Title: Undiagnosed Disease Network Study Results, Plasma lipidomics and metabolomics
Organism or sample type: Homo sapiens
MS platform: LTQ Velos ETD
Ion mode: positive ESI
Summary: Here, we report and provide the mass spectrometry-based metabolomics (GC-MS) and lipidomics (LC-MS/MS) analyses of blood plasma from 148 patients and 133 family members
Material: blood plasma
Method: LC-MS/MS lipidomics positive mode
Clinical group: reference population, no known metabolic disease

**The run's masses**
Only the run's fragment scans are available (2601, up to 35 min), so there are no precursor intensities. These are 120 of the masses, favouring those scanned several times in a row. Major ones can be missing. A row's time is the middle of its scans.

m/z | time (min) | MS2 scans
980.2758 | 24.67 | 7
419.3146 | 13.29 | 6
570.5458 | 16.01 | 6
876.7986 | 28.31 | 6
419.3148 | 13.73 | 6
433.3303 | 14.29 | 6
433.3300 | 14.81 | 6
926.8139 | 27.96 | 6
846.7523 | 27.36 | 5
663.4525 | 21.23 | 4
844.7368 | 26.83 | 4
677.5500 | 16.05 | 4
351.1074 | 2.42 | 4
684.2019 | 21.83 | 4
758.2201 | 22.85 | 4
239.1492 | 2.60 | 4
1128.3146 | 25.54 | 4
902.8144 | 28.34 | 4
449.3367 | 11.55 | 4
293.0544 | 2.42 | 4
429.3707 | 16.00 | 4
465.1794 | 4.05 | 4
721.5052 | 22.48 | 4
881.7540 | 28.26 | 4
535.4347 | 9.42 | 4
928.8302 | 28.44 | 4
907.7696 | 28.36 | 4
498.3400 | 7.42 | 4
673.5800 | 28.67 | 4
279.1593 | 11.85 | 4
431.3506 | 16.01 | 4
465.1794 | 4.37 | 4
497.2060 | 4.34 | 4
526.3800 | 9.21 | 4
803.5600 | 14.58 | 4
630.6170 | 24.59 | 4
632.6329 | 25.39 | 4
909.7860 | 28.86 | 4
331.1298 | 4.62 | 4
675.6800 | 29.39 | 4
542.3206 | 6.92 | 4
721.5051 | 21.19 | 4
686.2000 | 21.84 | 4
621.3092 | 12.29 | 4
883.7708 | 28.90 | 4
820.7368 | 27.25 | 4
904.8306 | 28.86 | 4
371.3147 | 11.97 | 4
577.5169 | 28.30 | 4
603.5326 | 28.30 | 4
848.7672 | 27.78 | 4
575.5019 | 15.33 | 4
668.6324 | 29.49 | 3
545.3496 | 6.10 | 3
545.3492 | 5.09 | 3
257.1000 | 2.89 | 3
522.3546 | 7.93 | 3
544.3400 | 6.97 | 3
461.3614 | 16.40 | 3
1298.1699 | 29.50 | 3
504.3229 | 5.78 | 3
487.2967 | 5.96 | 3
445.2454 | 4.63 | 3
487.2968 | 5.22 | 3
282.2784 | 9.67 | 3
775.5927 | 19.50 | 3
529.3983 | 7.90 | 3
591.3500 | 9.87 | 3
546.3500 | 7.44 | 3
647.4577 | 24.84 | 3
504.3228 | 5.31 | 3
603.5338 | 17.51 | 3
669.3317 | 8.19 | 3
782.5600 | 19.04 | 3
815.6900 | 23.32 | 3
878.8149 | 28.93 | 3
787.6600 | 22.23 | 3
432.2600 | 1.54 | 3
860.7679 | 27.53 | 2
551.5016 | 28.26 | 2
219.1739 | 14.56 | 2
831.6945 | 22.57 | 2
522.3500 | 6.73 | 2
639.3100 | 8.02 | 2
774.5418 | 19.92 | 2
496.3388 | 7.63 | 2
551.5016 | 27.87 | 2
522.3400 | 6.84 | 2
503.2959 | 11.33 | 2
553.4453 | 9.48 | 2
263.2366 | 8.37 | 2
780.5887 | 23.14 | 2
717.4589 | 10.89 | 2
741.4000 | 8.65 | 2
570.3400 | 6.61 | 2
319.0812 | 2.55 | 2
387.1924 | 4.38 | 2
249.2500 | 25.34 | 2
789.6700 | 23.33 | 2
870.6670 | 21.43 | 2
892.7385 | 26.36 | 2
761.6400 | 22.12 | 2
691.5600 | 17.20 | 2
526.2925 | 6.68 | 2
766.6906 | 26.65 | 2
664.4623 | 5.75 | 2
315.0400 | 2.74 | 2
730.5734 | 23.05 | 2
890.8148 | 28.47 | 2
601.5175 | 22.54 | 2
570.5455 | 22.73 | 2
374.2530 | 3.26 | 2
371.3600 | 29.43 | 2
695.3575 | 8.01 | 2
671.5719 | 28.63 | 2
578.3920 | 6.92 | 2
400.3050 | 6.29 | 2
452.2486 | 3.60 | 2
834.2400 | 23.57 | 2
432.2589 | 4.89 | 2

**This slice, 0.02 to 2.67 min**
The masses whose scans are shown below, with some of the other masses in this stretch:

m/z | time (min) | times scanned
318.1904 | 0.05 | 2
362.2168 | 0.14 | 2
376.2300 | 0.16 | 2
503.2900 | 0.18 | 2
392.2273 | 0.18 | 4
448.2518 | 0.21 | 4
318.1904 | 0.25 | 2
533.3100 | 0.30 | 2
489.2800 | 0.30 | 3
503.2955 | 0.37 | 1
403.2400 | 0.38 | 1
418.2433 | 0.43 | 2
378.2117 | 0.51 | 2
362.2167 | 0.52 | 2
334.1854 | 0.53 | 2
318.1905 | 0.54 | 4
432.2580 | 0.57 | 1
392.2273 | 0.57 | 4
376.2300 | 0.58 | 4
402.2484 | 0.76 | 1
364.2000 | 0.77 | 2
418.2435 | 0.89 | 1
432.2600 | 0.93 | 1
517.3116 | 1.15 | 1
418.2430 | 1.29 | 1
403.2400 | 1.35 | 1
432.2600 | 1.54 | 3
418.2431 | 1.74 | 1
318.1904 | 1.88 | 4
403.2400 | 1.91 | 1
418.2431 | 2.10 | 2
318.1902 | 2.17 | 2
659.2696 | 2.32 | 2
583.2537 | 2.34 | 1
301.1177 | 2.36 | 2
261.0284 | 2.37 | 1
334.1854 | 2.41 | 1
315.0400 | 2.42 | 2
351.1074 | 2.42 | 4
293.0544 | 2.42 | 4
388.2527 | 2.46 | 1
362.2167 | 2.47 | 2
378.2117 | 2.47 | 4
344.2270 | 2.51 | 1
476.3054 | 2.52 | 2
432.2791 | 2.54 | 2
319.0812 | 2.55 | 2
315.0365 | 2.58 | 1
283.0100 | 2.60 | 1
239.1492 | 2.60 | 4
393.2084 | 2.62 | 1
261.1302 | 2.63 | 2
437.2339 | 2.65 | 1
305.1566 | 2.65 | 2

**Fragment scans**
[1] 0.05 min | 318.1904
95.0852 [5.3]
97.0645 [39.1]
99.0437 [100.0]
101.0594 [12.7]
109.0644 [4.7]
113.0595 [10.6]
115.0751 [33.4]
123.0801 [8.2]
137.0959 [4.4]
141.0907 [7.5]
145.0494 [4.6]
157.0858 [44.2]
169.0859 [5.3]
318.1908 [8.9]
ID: Peaks explained: 157.0858 C8H13O3+, 99.0437 C5H7O2+, 97.0645 C6H9O+. Ion C15H28NO6+, likely [M+NH4]+ of C15H24O6; structure open.
Ranked candidates for C15H24O6 [M+NH4]+:
  0.11 CC=COC1C(C2COC(C)(C)O2)OC2OC(C)(C)OC21
  0.89 something else

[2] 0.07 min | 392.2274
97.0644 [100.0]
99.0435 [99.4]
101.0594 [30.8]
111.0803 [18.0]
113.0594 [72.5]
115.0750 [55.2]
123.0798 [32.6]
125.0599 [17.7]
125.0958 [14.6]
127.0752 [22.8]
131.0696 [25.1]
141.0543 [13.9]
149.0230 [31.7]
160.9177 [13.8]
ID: Ion formula probably C18H34NO8+.

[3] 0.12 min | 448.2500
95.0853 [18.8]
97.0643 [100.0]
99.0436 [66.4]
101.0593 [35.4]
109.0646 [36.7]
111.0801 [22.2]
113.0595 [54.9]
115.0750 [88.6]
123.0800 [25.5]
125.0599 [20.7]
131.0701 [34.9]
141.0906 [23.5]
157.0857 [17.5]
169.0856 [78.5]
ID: Assigned ions: 169.0856 C9H13O3+, 115.0750 C6H11O2+, 113.0595 C6H9O2+, 109.0646 C7H9O+, 99.0436 C5H7O2+, 97.0643 C6H9O+. Ion formula probably C21H38NO9+.

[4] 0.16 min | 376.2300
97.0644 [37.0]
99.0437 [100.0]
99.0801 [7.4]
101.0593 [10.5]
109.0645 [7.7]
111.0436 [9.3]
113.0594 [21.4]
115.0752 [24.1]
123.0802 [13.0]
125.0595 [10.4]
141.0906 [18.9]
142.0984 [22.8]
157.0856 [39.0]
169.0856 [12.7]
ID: Formula candidates: C16H35NNaO7+ 0.79. The first would be C16H35NO7 as [M+Na]+. If C16H35NNaO7+: assigned product ions: 157.0856 C8H13O3+, 115.0752 C6H11O2+, 99.0437 C5H7O2+, 97.0644 C6H9O+.

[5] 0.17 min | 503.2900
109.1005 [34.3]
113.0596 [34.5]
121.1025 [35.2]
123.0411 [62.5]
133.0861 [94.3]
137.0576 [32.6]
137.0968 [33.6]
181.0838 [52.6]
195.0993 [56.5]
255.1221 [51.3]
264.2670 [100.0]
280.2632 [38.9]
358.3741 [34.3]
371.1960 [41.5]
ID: Small ions: 133.0861 C6H13O3+, 113.0596 C6H9O2+, 109.1005 C8H13+.

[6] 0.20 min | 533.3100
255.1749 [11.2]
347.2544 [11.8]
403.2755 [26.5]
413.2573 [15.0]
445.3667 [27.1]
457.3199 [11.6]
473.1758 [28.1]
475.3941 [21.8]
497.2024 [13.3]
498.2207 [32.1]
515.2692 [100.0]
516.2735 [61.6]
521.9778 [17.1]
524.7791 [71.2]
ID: Ion formula probably C28H46NaO8+. A better scan would help confirm this. Much of the strong signal is not assigned to this ion.

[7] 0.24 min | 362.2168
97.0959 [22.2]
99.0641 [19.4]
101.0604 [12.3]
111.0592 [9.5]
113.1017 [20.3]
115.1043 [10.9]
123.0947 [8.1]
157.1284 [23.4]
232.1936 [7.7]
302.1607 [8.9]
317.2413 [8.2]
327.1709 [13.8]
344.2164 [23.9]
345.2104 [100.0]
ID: Ion formula C17H32NO7+; adduct and structure open. A better scan would help confirm this. Much of the strong signal is not assigned to this ion.

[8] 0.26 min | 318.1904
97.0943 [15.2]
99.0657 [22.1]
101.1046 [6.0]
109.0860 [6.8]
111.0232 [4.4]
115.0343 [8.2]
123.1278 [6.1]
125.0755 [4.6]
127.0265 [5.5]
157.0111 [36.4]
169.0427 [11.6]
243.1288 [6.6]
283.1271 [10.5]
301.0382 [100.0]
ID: Ion formula C15H28NO6+; adduct and structure open. A better scan would help confirm this. Much of the strong signal is not assigned to this ion.

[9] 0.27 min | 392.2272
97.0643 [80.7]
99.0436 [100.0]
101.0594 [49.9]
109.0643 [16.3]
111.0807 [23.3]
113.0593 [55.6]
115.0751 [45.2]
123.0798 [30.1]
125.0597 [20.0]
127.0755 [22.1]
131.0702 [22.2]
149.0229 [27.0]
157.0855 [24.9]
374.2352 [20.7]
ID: Assigned ions: 113.0593 C6H9O2+, 99.0436 C5H7O2+, 97.0643 C6H9O+. Ion formula probably C18H34NO8+.

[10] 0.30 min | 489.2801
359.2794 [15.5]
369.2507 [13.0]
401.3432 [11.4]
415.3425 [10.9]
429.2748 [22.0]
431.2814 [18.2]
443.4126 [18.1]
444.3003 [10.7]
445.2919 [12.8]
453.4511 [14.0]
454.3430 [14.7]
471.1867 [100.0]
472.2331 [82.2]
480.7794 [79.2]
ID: Mass differences fit CO2 to 445.2919.

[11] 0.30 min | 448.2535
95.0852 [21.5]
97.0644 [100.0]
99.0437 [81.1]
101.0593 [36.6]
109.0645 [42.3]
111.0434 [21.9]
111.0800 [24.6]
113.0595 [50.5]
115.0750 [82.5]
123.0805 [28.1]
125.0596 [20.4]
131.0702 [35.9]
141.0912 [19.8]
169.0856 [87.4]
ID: Fragments: 169.0856 C9H13O3+, 115.0750 C6H11O2+, 97.0644 C6H9O+. Ion formula probably C21H38NO9+.

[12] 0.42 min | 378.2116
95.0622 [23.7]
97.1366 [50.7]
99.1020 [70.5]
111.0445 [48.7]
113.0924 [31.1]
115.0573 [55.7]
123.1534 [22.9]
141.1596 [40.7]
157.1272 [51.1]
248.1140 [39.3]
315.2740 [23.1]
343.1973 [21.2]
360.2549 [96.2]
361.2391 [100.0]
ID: Small ions: 111.0445 C6H7O2+.

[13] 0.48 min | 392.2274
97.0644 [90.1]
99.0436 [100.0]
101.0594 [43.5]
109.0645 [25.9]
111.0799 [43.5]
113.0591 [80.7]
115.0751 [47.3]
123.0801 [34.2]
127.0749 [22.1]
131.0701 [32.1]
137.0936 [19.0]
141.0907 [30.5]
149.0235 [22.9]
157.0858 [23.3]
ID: Assigned product ions: 115.0751 C6H11O2+, 113.0591 C6H9O2+, 111.0799 C7H11O+, 101.0594 C5H9O2+, 99.0436 C5H7O2+, 97.0644 C6H9O+. Ion formula probably C18H34NO8+.

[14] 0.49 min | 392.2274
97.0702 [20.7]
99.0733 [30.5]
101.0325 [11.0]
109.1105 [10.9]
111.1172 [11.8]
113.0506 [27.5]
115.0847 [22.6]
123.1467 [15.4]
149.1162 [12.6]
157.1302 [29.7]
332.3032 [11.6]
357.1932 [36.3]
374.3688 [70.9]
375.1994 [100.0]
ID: Small ions: 111.1172 C8H15+.

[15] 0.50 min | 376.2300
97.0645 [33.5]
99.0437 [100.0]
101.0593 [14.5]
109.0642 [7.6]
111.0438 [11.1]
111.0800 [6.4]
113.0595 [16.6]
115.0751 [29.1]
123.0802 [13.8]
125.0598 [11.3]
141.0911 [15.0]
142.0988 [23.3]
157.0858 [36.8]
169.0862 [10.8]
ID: Small ions: 157.0858 C8H13O3+, 115.0751 C6H11O2+, 113.0595 C6H9O2+, 99.0437 C5H7O2+, 97.0645 C6H9O+.

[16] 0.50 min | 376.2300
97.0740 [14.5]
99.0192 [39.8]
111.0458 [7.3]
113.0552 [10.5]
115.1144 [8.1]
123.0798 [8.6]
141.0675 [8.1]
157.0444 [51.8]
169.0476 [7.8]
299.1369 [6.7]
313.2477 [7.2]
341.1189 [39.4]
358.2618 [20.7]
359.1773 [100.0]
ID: Small ions: 99.0192 C3H3N2O2+.

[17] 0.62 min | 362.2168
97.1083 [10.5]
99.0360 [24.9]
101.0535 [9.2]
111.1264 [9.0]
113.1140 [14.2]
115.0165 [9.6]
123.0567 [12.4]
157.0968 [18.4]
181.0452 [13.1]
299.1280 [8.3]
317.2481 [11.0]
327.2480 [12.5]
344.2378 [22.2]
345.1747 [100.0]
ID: Ion formula C17H32NO7+; adduct and structure open. A better scan would help confirm this. Much of the strong signal is not assigned to this ion.

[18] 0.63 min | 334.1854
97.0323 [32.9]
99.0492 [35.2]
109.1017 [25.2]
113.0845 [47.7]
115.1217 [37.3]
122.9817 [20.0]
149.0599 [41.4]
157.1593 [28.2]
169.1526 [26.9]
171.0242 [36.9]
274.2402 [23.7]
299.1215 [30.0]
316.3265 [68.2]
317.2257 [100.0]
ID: Ion formula probably C15H28NO7+. A better scan would help confirm this. Much of the strong signal is not assigned to this ion.

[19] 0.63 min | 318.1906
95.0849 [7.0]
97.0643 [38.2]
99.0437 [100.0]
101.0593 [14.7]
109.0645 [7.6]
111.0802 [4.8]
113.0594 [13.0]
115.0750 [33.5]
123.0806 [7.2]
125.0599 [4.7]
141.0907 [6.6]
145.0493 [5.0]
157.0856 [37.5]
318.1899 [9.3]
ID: Fragment formulas: 157.0856 C8H13O3+, 99.0437 C5H7O2+, 97.0643 C6H9O+. Ion C15H28NO6+, likely [M+NH4]+ of C15H24O6; structure open.
Ranked candidates for C15H24O6 [M+NH4]+:
  0.11 CC=COC1C(C2COC(C)(C)O2)OC2OC(C)(C)OC21
  0.89 something else

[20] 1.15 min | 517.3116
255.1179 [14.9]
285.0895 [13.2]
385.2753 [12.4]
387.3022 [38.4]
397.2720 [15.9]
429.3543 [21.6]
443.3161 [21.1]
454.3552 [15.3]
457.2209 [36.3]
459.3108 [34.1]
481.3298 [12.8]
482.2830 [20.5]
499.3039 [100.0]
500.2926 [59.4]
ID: Assigned product ions: 499.3039 C28H44NaO6+, 459.3108 C28H43O5+, 443.3161 C28H43O4+. Ion formula probably C28H46NaO7+.

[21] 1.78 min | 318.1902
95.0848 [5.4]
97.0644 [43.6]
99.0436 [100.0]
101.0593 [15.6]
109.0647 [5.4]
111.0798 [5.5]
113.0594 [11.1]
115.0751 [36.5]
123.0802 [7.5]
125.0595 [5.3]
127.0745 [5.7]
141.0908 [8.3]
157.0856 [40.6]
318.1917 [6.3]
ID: Peaks explained: 157.0856 C8H13O3+, 99.0436 C5H7O2+, 97.0644 C6H9O+. Ion formula C15H28NO6+; adduct and structure open.

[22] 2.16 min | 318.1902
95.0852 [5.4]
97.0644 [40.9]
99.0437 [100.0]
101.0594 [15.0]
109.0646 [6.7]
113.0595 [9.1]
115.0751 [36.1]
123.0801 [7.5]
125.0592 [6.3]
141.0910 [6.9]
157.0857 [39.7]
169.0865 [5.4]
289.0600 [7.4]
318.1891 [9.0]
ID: Fragments: 157.0857 C8H13O3+, 115.0751 C6H11O2+, 113.0595 C6H9O2+, 101.0594 C5H9O2+, 99.0437 C5H7O2+, 97.0644 C6H9O+. Ion formula C15H28NO6+; adduct and structure open.

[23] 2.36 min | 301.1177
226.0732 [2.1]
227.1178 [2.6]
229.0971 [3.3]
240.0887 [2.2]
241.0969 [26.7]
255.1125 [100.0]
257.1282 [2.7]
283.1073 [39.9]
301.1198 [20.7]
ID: Fragments: 283.1073 C16H15N2O3+, 255.1125 C15H15N2O2+. Ion C16H17N2O4+, likely [M+H]+ of C16H16N2O4; structure open.
Ranked candidates for C16H16N2O4 [M+H]+:
  0.05 C=CC1=C(C)C(=CC2=C(C)C(=CCC(=O)O)C(=O)N2)NC1=O (in silico)
  0.05 C=CC1=C(C)C(=O)NC1=CC1=C(C)C(=CCC(=O)O)C(=O)N1 (in silico)
  0.90 something else

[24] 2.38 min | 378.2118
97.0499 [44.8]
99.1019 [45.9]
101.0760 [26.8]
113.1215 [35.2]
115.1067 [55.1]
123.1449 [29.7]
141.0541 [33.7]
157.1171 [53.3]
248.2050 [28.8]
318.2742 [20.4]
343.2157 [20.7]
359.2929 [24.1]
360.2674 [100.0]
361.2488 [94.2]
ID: Small ions: 141.0541 C7H9O3+.

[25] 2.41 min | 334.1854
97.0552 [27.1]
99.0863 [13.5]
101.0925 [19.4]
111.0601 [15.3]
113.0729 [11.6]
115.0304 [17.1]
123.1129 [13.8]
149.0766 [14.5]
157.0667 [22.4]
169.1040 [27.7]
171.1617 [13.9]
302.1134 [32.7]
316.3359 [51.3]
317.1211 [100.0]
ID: Ion formula C15H28NO7+; adduct and structure open. A better scan would help confirm this. Much of the strong signal is not assigned to this ion.

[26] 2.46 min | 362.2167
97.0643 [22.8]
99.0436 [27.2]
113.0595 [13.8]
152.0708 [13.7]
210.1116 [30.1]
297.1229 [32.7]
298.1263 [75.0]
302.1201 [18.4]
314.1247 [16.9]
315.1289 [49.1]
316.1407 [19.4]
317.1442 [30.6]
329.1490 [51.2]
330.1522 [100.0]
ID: Ion formula C17H32NO7+; adduct and structure open. A better scan would help confirm this. Much of the strong signal is not assigned to this ion.

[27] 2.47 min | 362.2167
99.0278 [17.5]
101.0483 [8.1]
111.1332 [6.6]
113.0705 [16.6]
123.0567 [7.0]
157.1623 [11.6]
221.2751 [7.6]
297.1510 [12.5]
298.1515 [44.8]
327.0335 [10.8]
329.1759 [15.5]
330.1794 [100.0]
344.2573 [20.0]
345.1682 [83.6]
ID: Ion formula C17H32NO7+; adduct and structure open. A better scan would help confirm this. Much of the strong signal is not assigned to this ion.

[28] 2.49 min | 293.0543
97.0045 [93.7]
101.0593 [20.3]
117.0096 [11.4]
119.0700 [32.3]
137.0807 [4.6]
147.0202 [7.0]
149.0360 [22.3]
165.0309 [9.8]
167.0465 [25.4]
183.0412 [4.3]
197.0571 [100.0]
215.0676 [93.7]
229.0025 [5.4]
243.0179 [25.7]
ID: Reads as inorganic or metal-containing ion. A better scan would help confirm this.

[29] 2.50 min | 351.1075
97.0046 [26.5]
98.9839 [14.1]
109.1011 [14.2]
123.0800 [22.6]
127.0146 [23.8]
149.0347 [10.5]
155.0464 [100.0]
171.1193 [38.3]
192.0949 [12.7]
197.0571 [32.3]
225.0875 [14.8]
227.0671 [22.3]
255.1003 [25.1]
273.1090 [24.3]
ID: Small ions: 123.0800 C8H11O+, 109.1011 C8H13+.

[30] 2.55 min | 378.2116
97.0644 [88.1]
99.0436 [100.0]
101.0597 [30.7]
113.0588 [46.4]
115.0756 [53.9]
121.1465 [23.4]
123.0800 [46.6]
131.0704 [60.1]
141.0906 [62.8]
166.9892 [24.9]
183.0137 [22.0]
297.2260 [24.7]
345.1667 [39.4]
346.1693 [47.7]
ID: Ion formula probably C17H32NO8+. This ion alone may not settle the call.

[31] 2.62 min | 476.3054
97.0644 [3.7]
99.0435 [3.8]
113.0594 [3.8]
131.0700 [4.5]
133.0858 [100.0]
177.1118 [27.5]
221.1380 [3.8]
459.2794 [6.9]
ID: [M+NH4]+ of C20H42O11, probably decaethylene glycol, OCCOCCOCCOCCOCCOCCOCCOCCOCCOCCO. Likely class: Organooxygen compounds.
Ranked candidates for C20H42O11 [M+NH4]+:
  0.85 decaethylene glycol, OCCOCCOCCOCCOCCOCCOCCOCCOCCOCCO
  0.15 something else

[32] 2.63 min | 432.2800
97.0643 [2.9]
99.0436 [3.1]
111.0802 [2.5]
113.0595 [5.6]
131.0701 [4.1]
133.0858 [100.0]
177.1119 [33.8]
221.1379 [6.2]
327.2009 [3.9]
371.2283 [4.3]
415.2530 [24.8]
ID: Assigned product ions: 177.1119 C8H17O4+, 133.0858 C6H13O3+. Best structure, with high confidence: Nonaethylene glycol, OCCOCCOCCOCCOCCOCCOCCOCCOCCO (C18H38O10, [M+NH4]+).
Ranked candidates for C18H38O10 [M+NH4]+:
  0.92 Nonaethylene glycol, OCCOCCOCCOCCOCCOCCOCCOCCOCCO
  0.08 something else

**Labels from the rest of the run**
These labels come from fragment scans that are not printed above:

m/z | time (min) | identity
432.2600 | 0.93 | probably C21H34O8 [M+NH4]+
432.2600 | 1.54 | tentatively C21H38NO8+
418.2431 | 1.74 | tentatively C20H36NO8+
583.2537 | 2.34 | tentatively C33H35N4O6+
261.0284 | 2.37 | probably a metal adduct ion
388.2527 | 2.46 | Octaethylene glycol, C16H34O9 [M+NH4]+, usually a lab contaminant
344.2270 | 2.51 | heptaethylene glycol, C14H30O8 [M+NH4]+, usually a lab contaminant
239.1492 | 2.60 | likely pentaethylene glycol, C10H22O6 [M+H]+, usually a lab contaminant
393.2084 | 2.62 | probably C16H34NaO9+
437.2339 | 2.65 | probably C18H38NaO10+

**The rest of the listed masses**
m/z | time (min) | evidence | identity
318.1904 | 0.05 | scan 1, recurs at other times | probably C15H24O6 [M+NH4]+ (perhaps background, or a peak's tail)
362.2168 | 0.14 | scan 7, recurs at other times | probably C17H32NO7+ (the spectrum may be mixed) (perhaps background, or a peak's tail)
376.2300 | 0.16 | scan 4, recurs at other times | not assigned (perhaps background, or a peak's tail)
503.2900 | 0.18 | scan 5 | not assigned
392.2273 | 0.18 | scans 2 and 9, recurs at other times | tentatively C18H34NO8+ (perhaps background, or a peak's tail)
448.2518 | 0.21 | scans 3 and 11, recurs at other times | tentatively C21H38NO9+ (perhaps background, or a peak's tail)
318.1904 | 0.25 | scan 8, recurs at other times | probably C15H28NO6+ (the spectrum may be mixed) (perhaps background, or a peak's tail)
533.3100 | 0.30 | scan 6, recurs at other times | tentatively C28H46NaO8+ (the spectrum may be mixed) (perhaps background, or a peak's tail)
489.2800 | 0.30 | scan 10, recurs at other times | not assigned (perhaps background, or a peak's tail)
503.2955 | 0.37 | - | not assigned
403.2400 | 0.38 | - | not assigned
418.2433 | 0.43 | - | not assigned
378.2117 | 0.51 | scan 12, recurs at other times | not assigned (perhaps background, or a peak's tail)
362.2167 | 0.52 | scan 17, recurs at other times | probably C17H32NO7+ (the spectrum may be mixed) (perhaps background, or a peak's tail)
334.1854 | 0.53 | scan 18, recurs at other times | tentatively C15H28NO7+ (the spectrum may be mixed) (perhaps background, or a peak's tail)
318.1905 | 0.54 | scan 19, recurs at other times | probably C15H24O6 [M+NH4]+ (perhaps background, or a peak's tail)
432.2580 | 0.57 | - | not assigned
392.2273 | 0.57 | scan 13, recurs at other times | tentatively C18H34NO8+ (perhaps background, or a peak's tail)
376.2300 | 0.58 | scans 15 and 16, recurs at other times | not assigned (perhaps background, or a peak's tail)
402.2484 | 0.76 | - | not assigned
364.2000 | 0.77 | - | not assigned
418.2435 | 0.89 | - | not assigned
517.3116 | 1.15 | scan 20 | tentatively C28H46NaO7+
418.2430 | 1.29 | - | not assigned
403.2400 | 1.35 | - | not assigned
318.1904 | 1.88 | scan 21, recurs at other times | C15H28NO6+ (perhaps background, or a peak's tail)
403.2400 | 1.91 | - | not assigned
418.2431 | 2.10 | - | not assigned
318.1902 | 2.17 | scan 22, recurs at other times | C15H28NO6+ (perhaps background, or a peak's tail)
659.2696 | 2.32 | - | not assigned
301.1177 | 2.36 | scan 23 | probably C16H16N2O4 [M+H]+
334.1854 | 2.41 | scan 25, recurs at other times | probably C15H28NO7+ (the spectrum may be mixed) (perhaps background, or a peak's tail)
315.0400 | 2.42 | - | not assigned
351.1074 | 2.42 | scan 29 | not assigned
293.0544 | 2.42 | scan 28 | probably an inorganic or metal-containing ion
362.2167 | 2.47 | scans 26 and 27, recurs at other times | probably C17H32NO7+ (the spectrum may be mixed) (perhaps background, or a peak's tail)
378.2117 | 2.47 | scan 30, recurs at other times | tentatively C17H32NO8+ (perhaps background, or a peak's tail)
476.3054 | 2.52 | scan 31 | likely decaethylene glycol, C20H42O11 [M+NH4]+, usually a lab contaminant
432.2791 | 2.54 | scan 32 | Nonaethylene glycol, C18H38O10 [M+NH4]+, usually a lab contaminant
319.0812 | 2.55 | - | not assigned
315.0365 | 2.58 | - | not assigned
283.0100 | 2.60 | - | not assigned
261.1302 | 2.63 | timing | probably [M+Na]+ of the molecule that gives 239.1492 (likely pentaethylene glycol), usually a lab contaminant
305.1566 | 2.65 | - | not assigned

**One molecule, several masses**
- At 2.60 min, 2 masses probably come from one molecule, likely pentaethylene glycol (C10H22O6), usually a lab contaminant: 239.1492 [M+H]+ and 261.1302 [M+Na]+.